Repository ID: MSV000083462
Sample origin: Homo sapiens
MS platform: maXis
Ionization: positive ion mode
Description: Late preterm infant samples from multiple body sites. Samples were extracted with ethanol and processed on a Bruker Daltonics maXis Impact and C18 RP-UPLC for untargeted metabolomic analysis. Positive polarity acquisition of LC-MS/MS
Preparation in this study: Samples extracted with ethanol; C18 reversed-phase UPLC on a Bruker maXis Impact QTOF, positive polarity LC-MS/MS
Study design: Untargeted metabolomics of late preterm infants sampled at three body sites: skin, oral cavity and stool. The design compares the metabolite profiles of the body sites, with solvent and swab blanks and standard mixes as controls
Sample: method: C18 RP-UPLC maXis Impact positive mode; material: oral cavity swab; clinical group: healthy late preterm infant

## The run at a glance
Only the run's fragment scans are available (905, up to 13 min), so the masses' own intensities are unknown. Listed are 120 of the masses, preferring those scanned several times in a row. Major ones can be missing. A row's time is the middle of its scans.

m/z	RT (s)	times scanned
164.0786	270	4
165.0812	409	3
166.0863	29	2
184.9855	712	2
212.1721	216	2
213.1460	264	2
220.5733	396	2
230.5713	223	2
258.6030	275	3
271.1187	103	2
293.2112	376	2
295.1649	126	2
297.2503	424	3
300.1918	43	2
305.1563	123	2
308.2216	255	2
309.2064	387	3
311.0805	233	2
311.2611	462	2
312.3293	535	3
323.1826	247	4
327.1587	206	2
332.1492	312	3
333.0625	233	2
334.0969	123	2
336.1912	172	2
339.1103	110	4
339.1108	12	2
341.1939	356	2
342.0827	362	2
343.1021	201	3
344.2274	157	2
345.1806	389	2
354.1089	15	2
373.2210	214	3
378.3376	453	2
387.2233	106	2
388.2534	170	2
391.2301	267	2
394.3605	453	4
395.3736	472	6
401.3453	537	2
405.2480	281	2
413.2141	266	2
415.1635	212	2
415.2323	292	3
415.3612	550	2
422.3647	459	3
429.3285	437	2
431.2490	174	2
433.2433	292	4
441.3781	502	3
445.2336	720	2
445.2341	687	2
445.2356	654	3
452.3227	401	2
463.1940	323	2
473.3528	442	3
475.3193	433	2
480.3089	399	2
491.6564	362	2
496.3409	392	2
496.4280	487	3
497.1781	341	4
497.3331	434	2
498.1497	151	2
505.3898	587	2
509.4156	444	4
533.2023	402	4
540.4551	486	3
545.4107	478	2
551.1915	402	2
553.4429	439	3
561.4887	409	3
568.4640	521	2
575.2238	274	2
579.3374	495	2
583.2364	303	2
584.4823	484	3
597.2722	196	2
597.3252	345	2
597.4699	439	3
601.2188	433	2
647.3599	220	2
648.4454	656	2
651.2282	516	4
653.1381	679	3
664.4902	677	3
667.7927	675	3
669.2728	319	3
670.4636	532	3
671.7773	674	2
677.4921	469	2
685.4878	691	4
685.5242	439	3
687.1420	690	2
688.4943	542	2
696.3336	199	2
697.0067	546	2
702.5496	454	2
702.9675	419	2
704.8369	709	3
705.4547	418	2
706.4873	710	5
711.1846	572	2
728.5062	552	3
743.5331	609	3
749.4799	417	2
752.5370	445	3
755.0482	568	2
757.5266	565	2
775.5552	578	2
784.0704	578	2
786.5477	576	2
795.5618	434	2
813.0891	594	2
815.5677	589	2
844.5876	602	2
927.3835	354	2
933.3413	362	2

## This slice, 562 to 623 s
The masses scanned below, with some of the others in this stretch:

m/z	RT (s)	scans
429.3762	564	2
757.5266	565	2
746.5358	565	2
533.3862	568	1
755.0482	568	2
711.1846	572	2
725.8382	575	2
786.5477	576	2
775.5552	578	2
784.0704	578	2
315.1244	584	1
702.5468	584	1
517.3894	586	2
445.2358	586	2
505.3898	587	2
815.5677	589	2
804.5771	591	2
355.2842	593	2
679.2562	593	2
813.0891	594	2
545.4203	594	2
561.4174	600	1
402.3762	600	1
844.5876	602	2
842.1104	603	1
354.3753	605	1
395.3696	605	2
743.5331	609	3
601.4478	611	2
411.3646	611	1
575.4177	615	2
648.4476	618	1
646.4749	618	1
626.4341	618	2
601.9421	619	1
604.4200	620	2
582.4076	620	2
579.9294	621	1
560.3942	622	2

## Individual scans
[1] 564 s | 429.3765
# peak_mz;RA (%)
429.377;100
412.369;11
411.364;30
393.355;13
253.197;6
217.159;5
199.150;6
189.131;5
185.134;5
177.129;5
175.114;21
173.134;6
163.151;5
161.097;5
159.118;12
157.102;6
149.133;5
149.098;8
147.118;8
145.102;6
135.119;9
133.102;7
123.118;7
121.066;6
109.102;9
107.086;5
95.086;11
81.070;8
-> Neutral losses: H2O to 411.364, 2 H2O to 393.355. Low-mass fragments fit 159.118 C12H15+, 157.102 C12H13+, 149.133 C11H17+, 147.118 C11H15+, 145.102 C11H13+, 133.102 C10H13+, 123.118 C9H15+, 121.066 C8H9O+, 109.102 C8H13+, 107.086 C8H11+, 95.086 C7H11+, 81.070 C6H9+.

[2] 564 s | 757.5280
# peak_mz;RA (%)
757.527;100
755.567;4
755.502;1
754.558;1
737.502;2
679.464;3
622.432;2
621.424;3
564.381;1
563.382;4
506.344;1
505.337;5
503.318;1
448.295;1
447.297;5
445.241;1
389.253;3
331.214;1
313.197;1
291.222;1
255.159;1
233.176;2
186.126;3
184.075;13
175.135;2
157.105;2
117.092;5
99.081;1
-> Ion formula probably C42H75N2NaO6P+. This ion alone may not settle the call. (p = 0.86).
Assigned peaks: 99.081: C6H11O+; 184.075: C12H10NO+; 445.241: C19H39N2NaO6P+; 503.318: C23H49N2NaO6P+; 757.527: C42H75N2NaO6P+ (precursor)

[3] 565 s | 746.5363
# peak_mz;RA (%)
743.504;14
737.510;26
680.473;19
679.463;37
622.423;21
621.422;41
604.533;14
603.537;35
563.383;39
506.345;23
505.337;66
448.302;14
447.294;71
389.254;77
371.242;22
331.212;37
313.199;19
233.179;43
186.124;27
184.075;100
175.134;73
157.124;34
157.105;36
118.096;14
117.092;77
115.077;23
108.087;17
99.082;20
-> Low-mass fragments fit 117.092 C6H13O2+.

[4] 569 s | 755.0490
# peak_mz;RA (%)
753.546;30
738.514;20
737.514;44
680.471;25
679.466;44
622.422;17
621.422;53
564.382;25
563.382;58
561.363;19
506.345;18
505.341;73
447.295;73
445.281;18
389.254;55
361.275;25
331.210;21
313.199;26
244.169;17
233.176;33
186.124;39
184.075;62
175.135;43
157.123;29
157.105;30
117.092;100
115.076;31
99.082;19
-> Low-mass fragments fit 117.092 C6H13O2+, 115.076 C6H11O2+.

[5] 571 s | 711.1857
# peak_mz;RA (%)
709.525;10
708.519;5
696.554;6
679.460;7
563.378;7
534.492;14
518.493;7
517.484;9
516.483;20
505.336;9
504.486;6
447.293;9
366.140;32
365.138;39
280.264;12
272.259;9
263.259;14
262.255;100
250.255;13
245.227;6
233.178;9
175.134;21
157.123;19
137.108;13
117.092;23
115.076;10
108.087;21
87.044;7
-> Low-mass fragments fit 157.123 C9H17O2+, 137.108 C8H13N2+, 87.044 C4H7O2+.

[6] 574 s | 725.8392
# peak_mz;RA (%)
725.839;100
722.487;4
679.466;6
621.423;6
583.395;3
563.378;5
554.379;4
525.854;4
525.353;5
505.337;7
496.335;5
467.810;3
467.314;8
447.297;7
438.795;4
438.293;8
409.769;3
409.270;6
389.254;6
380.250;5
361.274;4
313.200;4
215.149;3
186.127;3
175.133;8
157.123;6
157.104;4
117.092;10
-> Low-mass fragments fit 157.123 C9H17O2+, 117.092 C6H13O2+.

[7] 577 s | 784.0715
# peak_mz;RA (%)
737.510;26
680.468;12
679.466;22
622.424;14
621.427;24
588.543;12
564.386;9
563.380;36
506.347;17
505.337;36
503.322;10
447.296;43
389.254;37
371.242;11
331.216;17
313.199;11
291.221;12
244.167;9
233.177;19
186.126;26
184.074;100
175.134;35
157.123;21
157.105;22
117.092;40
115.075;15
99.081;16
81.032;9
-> Low-mass fragments fit 157.123 C9H17O2+, 99.081 C6H11O+.

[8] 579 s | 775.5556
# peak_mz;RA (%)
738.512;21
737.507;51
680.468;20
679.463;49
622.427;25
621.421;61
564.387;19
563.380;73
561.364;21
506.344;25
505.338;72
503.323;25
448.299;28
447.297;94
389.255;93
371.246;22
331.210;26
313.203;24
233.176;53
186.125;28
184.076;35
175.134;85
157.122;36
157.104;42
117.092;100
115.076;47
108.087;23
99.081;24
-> Low-mass fragments fit 117.092 C6H13O2+.

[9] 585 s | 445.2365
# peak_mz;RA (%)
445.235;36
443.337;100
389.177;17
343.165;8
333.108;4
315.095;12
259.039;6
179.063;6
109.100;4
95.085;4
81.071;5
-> Ion formula probably C20H39NaO7P+. Much of the strong signal is not assigned to this ion.

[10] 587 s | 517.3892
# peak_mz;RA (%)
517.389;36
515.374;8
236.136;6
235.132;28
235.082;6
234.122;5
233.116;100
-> Likely formula C30H54O5 ([M+Na]+, ion C30H54NaO5+). A better scan would help confirm this. (p = 0.78)

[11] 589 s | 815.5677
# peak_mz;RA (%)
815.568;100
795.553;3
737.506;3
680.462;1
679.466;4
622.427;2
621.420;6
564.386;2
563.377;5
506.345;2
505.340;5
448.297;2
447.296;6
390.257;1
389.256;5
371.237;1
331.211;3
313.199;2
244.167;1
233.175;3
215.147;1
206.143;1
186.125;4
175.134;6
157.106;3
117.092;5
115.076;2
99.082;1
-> Low-mass fragments fit 117.092 C6H13O2+, 115.076 C6H11O2+, 99.082 C6H11O+.

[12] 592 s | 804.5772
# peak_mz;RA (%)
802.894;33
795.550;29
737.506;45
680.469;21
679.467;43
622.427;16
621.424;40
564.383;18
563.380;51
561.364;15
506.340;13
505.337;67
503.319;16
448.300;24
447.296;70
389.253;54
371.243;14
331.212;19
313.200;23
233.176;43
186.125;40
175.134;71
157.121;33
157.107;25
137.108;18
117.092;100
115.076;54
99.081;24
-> Low-mass fragments fit 137.108 C8H13N2+, 115.076 C6H11O2+.

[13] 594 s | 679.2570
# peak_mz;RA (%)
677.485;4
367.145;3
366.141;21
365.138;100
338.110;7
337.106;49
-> Formula candidates: C28H43N2O17+ 0.08.

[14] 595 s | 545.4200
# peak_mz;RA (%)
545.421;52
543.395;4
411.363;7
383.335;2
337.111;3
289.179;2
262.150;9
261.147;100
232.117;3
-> Likely formula C32H58O5 ([M+Na]+, ion C32H58NaO5+). (p = 0.87).
Possible structures for C32H58O5 [M+Na]+ (probability): CCCCCCCCCCCCCCCCCC(=O)OC1CCC(C)C23OC(C)C(CC(O)C12C)C3O (in silico) (0.04); CCCCCCCCCCCCCCCCCC(=O)OC1CCC(O)C2CC(=O)OC(C)CCCCC12 (in silico) (0.03); CCCCCCCCCCCCCCCCCOC1OC2OC3(C)CCC4C(C)CCC(C1C)C24OO3 (in silico) (0.03); other (0.90)
Assigned peaks: 411.363: C29H47O+; 545.421: C32H58NaO5+ (precursor)

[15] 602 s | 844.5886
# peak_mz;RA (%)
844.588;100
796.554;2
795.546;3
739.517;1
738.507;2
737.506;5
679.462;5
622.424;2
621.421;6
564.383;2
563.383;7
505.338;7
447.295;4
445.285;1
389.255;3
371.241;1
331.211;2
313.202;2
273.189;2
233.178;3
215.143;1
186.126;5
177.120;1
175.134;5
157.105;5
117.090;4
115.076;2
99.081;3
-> Low-mass fragments fit 115.076 C6H11O2+, 99.081 C6H11O+.

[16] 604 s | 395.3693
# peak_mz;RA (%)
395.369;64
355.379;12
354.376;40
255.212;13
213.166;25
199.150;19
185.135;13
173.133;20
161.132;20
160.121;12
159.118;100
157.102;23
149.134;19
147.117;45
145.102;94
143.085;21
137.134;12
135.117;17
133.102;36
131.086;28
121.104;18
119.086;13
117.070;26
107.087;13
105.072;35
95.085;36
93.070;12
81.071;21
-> Likely formula C29H50O2 ([M+H-2H2O]+, ion C29H47+). (p = 0.89). Class: Steroids and steroid derivatives.
Assigned peaks: 81.071: C6H9+; 93.070: C7H9+; 95.085: C7H11+; 117.070: C9H9+; 119.086: C9H11+; 131.086: C10H11+; 133.102: C10H13+; 135.117: C10H15+; 143.085: C11H11+; 145.102: C11H13+; 147.117: C11H15+; 149.134: C11H17+; 157.102: C12H13+; 159.118: C12H15+; 161.132: C12H17+; 173.133: C13H17+; 255.212: C19H27+; 395.369: C29H47+ (precursor)

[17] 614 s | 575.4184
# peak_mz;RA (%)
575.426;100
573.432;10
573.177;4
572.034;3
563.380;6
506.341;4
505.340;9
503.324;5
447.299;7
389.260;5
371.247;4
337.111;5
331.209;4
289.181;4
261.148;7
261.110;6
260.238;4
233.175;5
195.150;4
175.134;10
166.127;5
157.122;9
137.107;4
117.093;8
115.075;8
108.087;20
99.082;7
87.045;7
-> Low-mass fragments fit 137.107 C8H13N2+, 87.045 C4H7O2+.

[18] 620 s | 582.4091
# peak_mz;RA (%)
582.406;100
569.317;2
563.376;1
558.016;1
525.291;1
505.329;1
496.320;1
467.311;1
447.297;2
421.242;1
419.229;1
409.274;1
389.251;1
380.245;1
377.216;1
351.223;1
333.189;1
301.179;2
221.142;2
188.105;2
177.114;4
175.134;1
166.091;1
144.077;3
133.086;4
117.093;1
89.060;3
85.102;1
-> Low-mass fragments fit 89.060 C4H9O2+, 85.102 C6H13+. Commonly read as 89.060 (polyethylene glycol unit), though other structures fit.

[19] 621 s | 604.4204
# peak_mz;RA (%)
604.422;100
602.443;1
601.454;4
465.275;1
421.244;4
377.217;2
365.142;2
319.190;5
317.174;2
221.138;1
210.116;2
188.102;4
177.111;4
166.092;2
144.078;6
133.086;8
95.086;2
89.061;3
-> Low-mass fragments fit 95.086 C7H11+, 89.061 C4H9O2+. Commonly read as 89.061 (polyethylene glycol unit), though other structures fit.

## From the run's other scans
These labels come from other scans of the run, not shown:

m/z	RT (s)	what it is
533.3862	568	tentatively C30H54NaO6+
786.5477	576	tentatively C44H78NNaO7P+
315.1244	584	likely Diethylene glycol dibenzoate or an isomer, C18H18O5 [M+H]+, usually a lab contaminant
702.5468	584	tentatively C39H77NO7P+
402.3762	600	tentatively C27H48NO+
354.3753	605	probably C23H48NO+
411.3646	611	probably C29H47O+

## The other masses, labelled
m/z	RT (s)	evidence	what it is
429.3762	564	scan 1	unlabelled
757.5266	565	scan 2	tentatively C42H75N2NaO6P+
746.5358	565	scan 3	unlabelled
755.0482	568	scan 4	unlabelled
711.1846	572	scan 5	unlabelled
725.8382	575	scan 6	unlabelled
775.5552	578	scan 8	unlabelled
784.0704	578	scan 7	unlabelled
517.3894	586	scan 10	probably C30H54O5 [M+Na]+
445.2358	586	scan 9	tentatively C20H39NaO7P+ (the spectrum may be mixed)
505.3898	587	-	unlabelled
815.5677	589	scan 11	unlabelled
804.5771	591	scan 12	unlabelled
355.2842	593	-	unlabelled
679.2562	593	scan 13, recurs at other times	unlabelled (perhaps background, or a peak's tail)
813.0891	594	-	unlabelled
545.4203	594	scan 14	probably C32H58O5 [M+Na]+
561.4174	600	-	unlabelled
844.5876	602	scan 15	unlabelled
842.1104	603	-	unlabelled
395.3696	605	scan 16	probably C29H50O2 [M+H-2H2O]+
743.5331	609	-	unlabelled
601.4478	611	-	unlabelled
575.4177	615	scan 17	unlabelled
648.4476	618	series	likely a PEG-type polymer or detergent, one of a series 44.026 Da apart in neutral mass
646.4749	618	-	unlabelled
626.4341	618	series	likely a PEG-type polymer or detergent, one of a series 44.026 Da apart in neutral mass
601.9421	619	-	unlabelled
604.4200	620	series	likely a PEG-type polymer or detergent, one of a series 44.026 Da apart in neutral mass
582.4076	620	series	likely a PEG-type polymer or detergent, one of a series 44.026 Da apart in neutral mass
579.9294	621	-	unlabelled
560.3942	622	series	likely a PEG-type polymer or detergent, one of a series 44.026 Da apart in neutral mass